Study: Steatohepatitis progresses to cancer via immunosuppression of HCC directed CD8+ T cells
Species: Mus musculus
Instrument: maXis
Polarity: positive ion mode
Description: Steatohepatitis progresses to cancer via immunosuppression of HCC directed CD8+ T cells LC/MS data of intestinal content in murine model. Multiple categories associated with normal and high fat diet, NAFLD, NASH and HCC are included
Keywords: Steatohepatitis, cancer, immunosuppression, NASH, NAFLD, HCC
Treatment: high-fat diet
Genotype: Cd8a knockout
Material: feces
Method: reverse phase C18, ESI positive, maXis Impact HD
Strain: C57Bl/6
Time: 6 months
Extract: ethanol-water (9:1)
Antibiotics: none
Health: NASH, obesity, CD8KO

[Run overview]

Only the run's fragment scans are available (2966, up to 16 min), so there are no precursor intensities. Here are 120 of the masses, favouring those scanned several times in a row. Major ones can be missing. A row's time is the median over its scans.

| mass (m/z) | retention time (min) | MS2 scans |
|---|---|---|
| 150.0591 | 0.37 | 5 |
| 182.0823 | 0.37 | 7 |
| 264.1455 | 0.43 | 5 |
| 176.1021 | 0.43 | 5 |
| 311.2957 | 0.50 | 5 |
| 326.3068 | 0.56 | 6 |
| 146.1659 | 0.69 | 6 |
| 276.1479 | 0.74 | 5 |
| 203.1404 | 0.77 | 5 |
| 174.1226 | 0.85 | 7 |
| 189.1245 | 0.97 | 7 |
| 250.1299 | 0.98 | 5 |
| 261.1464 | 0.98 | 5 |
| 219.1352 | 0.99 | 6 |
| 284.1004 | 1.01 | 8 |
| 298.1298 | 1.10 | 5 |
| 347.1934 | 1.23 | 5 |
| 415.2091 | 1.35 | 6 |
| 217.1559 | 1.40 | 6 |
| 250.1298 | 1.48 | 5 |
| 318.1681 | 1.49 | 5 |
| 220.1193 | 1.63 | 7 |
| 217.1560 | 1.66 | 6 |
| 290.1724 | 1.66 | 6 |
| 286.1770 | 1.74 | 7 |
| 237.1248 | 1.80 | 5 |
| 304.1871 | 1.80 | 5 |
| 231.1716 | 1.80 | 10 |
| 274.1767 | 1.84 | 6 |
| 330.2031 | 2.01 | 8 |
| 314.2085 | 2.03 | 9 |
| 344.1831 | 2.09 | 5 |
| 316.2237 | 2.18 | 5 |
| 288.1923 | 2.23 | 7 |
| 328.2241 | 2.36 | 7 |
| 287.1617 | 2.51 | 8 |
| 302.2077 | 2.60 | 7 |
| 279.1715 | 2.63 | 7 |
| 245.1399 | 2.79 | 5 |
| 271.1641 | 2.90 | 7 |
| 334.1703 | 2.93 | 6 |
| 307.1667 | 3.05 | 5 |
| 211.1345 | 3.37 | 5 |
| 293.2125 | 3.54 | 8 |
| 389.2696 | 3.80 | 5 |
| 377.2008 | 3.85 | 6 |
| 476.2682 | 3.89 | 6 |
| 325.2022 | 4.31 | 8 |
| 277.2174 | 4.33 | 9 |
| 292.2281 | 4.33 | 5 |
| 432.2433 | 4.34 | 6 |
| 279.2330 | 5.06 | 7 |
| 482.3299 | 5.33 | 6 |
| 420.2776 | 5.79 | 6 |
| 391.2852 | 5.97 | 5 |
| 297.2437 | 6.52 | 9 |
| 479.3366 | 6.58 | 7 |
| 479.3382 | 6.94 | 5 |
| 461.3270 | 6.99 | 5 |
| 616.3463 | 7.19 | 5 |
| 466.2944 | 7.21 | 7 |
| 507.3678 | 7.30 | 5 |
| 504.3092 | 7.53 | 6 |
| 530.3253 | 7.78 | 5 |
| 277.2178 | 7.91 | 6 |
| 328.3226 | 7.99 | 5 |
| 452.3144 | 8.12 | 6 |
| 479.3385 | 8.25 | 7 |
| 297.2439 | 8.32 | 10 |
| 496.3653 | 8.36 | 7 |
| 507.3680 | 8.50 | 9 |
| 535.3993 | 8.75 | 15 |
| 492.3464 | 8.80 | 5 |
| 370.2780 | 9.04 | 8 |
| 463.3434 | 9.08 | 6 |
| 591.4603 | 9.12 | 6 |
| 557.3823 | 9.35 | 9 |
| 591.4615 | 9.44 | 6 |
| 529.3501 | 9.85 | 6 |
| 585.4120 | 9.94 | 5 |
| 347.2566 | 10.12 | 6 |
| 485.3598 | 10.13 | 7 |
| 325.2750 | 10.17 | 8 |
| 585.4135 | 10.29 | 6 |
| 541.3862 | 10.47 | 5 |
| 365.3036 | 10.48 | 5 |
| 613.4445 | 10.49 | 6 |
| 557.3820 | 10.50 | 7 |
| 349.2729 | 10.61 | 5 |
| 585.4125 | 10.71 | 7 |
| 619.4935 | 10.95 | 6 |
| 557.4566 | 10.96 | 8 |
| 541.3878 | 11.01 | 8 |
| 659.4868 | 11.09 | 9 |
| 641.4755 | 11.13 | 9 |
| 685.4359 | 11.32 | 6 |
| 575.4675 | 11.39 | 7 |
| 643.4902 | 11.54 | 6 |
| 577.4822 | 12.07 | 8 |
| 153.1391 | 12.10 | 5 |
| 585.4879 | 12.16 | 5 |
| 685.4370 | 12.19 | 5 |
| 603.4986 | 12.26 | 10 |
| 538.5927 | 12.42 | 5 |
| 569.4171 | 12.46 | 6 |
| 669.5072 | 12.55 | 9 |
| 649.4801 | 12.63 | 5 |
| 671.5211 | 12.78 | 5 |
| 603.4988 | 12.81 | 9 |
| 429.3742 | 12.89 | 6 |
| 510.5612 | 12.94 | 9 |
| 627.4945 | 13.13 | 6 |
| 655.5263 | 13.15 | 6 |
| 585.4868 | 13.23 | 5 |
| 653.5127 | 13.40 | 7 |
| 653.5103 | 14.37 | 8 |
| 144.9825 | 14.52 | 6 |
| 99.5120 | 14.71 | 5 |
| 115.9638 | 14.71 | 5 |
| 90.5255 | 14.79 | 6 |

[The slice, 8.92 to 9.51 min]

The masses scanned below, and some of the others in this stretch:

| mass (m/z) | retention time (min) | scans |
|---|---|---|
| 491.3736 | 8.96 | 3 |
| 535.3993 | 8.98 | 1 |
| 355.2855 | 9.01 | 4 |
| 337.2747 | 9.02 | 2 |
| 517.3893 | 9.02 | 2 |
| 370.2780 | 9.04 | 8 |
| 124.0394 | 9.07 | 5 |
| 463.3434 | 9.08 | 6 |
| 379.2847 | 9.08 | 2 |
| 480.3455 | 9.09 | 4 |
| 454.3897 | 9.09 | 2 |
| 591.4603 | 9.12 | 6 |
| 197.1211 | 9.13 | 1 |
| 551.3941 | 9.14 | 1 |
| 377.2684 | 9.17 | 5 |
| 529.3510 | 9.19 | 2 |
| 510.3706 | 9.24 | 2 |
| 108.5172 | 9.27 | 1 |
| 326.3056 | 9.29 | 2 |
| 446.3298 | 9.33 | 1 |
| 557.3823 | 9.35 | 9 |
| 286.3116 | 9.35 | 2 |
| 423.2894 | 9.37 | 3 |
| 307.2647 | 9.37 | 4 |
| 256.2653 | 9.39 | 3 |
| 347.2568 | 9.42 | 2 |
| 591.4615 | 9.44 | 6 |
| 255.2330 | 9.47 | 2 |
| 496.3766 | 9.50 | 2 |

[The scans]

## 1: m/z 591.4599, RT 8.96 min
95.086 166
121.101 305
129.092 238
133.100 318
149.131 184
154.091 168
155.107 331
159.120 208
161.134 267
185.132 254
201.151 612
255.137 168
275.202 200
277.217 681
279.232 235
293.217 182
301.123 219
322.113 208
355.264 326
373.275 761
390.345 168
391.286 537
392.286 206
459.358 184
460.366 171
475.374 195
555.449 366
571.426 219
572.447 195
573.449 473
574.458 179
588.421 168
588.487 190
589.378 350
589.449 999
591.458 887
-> Best ion formula, uncertain: C36H63O6+. Confidence 0.58.
Peak formulas, by exact mass: 95.086 C7H11+ | 121.101 C9H13+ | 129.092 C7H13O2+ | 133.100 C10H13+ | 149.131 C11H17+ | 155.107 C9H15O2+ | 161.134 C12H17+ | 185.132 C14H17+ | 201.151 C11H21O3+ | 255.137 C17H19O2+ | 275.202 C18H27O2+ | 277.217 C18H29O2+ | 279.232 C18H31O2+ | 373.275 C24H37O3+ | 391.286 C24H39O4+ | 459.358 C33H47O+ | 475.374 C30H51O4+ | 573.449 C36H61O5+ (loss of H2O) | 591.458 C36H63O6+ precursor

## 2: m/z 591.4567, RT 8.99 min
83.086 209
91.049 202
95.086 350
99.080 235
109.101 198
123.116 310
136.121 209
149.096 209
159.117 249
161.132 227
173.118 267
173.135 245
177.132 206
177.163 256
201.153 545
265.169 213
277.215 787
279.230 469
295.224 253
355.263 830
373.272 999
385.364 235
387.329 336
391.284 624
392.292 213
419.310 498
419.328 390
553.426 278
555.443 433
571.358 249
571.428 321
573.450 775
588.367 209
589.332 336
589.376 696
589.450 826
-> Best ion formula, uncertain: C36H63O6+. A better scan would help confirm this. Confidence 0.80.
Peak formulas, by exact mass: 83.086 C6H11+ | 95.086 C7H11+ | 99.080 C6H11O+ | 109.101 C8H13+ | 123.116 C9H15+ | 149.096 C10H13O+ | 159.117 C12H15+ | 161.132 C12H17+ | 173.118 C9H17O3+ | 177.163 C13H21+ | 277.215 C18H29O2+ | 279.230 C18H31O2+ | 295.224 C18H31O3+ | 373.272 C24H37O3+ | 385.364 C24H49O3+ | 387.329 C26H43O2+ | 391.284 C24H39O4+ | 555.443 C36H59O4+ (loss of 2 H2O) | 573.450 C36H61O5+ (loss of H2O)

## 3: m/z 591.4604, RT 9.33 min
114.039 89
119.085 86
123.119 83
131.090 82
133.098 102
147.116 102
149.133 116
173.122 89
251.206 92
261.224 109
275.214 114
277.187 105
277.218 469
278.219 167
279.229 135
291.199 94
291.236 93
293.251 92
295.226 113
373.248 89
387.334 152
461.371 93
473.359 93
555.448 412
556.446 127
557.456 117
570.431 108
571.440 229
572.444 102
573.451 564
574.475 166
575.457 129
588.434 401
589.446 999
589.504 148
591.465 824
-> Composition C36H63O6+; not identified further.

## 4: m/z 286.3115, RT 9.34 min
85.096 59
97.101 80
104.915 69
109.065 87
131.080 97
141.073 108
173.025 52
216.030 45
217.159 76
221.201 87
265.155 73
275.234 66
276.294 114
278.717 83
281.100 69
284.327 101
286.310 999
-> Best ion formula, uncertain: C18H40NO+. A better scan would help confirm this.

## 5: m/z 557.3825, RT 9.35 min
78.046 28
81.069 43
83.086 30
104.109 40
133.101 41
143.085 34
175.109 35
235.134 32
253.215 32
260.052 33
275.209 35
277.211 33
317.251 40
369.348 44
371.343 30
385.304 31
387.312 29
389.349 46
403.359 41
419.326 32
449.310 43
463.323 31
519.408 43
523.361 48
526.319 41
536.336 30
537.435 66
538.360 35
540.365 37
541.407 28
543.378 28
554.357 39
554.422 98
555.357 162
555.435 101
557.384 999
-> Best ion formula, uncertain: C32H54NaO6+. A better scan would help confirm this.

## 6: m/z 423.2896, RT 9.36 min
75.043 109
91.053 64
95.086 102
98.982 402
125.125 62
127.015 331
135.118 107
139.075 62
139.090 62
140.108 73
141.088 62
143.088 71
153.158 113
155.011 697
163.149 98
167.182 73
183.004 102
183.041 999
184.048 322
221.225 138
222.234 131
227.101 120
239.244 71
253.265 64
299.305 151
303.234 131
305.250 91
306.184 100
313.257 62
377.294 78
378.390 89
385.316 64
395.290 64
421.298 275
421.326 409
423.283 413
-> C21H44O6P+; most likely C21H43O6P as [M+H]+. No structure assigned. A better scan would help confirm this. Confidence 0.71.
Structure candidates for C21H43O6P [M+H]+, most likely first: CCCCCCCCCCCCCCCC1OCC(COP(=O)(OC)OC)O1 (20%) | 2,3-dihydroxypropyl [(Z)-octadec-9-enyl] hydrogen phosphate, CCCCCCCCC=CCCCCCCCCOP(=O)(O)OCC(O)CO (4%) | not listed (76%)
Peak formulas, by exact mass: 75.043 C3H7O2+ | 91.053 C7H7+ | 95.086 C7H11+ | 127.015 C2H8O4P+ | 135.118 C10H15+ | 139.075 C8H11O2+ | 163.149 C12H19+ | 183.004 C4H8O6P+ | 183.041 C5H12O5P+ | 221.225 C16H29+ | 303.234 C20H31O2+ | 305.250 C20H33O2+ | 395.290 C20H44O5P+ (loss of CO) | 423.283 C21H44O6P+ precursor

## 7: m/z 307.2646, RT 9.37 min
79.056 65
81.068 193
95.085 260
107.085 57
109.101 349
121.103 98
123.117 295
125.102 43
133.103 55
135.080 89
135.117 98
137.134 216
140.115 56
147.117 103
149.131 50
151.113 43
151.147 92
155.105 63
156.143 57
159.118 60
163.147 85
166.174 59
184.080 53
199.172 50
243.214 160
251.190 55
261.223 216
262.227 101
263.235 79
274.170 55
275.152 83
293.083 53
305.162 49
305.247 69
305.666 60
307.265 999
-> Likely the lipid FA 18:3 ethyl ester (C20H34O2, [M+H]+). Confidence 0.80.
Peak formulas, by exact mass: 81.068 C6H9+ | 95.085 C7H11+ | 107.085 C8H11+ | 109.101 C8H13+ | 123.117 C9H15+ | 133.103 C10H13+ | 135.080 C9H11O+ | 135.117 C10H15+ | 137.134 C10H17+ | 147.117 C11H15+ | 149.131 C11H17+ | 151.113 C10H15O+ | 151.147 C11H19+ | 155.105 C9H15O2+ | 159.118 C12H15+ | 163.147 C12H19+ | 261.223 C18H29O+ (loss of C2H6O) | 263.235 C18H31O+ (loss of C2H4O) | 307.265 C20H35O2+ precursor

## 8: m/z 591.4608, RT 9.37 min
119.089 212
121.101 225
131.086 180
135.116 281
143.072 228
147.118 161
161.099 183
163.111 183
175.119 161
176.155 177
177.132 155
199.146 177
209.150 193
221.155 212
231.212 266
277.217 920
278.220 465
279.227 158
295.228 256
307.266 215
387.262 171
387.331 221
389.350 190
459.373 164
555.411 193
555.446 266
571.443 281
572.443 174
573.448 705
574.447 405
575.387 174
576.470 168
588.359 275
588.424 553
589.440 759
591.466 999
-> Best ion formula, uncertain: C36H63O6+.

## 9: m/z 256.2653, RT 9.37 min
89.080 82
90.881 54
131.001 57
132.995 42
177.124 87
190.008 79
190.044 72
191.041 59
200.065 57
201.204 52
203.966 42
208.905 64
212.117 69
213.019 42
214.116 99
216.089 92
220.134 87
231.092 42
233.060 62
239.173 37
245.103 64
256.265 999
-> Best ion formula, uncertain: C16H34NO+. A better scan would help confirm this.

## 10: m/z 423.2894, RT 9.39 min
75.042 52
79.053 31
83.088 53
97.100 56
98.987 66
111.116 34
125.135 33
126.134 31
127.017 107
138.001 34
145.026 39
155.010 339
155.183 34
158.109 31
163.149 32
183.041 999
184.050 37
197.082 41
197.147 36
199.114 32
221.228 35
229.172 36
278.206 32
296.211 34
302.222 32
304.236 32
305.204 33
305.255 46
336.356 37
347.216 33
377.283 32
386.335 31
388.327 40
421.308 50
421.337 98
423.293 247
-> C21H44O6P+; most likely C21H43O6P as [M+H]+. No structure assigned. A better scan would help confirm this. Confidence 0.70.
Structure candidates for C21H43O6P [M+H]+, most likely first: CCCCCCCCCCCCCCCC1OCC(COP(=O)(OC)OC)O1 (20%) | 2,3-dihydroxypropyl [(Z)-octadec-9-enyl] hydrogen phosphate, CCCCCCCCC=CCCCCCCCCOP(=O)(O)OCC(O)CO (4%) | not listed (76%)
Peak formulas, by exact mass: 97.100 C7H13+ | 155.010 C3H8O5P+ | 183.041 C5H12O5P+

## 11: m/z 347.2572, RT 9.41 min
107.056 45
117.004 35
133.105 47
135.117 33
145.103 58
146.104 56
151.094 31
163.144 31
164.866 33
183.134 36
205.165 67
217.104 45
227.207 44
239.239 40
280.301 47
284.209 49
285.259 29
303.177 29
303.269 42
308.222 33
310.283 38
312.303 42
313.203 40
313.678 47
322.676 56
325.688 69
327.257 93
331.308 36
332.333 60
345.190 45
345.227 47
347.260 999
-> Best ion formula, uncertain: C22H35O3+. A better scan would help confirm this.

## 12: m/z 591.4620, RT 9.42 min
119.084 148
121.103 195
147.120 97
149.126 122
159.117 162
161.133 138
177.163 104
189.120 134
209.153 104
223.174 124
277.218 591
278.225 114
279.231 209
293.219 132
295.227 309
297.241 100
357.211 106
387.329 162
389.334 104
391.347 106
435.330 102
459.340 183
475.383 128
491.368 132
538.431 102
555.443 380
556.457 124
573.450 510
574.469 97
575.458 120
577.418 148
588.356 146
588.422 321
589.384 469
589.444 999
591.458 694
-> Best ion formula, uncertain: C36H63O6+.

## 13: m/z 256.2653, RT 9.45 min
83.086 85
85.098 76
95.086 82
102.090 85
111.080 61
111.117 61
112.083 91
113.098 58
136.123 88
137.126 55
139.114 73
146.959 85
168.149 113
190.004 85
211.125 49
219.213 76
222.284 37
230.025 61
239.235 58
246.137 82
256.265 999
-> Best ion formula, uncertain: C16H34NO+. A better scan would help confirm this.

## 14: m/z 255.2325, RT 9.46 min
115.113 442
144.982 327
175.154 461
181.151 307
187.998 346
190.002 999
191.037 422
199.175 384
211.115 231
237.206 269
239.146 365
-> Composition C16H31O2+; not identified further. A better scan would help confirm this. Much of the strong signal is not assigned to this ion.

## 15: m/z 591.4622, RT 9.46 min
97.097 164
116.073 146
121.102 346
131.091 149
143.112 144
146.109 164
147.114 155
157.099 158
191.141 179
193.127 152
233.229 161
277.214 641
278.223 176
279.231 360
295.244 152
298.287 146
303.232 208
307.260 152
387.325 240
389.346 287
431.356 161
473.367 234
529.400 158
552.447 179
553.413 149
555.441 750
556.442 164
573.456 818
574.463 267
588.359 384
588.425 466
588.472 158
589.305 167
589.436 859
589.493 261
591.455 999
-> Best ion formula, uncertain: C36H63O6+. Confidence 0.70.
Peak formulas, by exact mass: 121.102 C9H13+ | 157.099 C12H13+ | 191.141 C13H19O+ | 277.214 C18H29O2+ | 279.231 C18H31O2+ | 295.244 C22H31+ | 303.232 C20H31O2+ | 307.260 C20H35O2+ | 387.325 C26H43O2+ | 431.356 C28H47O3+ | 473.367 C30H49O4+ | 555.441 C36H59O4+ (loss of 2 H2O) | 573.456 C36H61O5+ (loss of H2O) | 591.455 C36H63O6+ precursor

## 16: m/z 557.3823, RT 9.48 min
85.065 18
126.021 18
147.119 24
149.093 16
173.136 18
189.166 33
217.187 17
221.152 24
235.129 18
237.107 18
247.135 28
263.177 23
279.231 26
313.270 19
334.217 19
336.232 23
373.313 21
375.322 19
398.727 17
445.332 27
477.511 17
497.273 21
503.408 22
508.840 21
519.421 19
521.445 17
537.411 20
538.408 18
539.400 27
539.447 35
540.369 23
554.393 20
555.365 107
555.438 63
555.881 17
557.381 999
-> Best ion formula, uncertain: C32H54NaO6+. A better scan would help confirm this.

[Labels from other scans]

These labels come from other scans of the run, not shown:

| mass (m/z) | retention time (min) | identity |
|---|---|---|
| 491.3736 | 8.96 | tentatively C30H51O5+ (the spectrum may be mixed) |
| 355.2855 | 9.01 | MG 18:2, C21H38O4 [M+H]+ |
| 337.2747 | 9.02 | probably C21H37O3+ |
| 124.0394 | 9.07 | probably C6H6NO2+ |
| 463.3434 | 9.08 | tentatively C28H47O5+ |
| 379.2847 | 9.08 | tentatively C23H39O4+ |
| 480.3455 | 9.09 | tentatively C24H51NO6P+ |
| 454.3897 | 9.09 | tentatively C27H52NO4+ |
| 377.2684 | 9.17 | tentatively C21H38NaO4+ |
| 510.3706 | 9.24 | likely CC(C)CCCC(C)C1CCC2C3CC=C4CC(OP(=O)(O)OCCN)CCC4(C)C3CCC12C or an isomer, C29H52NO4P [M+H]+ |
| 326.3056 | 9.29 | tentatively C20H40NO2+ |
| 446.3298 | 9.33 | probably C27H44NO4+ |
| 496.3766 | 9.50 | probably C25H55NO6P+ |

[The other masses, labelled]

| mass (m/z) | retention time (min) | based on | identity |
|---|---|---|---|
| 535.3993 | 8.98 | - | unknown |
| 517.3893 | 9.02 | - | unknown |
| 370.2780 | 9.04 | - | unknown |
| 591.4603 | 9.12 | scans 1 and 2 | tentatively C36H63O6+ |
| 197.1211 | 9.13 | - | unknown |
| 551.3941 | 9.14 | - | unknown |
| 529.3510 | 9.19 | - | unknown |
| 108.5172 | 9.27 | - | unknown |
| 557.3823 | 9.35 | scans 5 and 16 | tentatively C32H54NaO6+ |
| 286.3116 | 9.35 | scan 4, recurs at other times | tentatively C18H40NO+ (perhaps background, or a peak's tail) |
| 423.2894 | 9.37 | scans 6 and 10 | probably C21H43O6P [M+H]+ |
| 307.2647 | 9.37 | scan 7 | likely FA 18:3 ethyl ester, C20H34O2 [M+H]+ |
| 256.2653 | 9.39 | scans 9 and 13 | tentatively C16H34NO+ |
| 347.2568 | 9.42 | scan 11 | tentatively C22H35O3+ |
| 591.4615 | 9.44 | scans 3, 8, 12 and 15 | probably C36H63O6+ |
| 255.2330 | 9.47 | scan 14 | probably C16H31O2+ (the spectrum may be mixed) |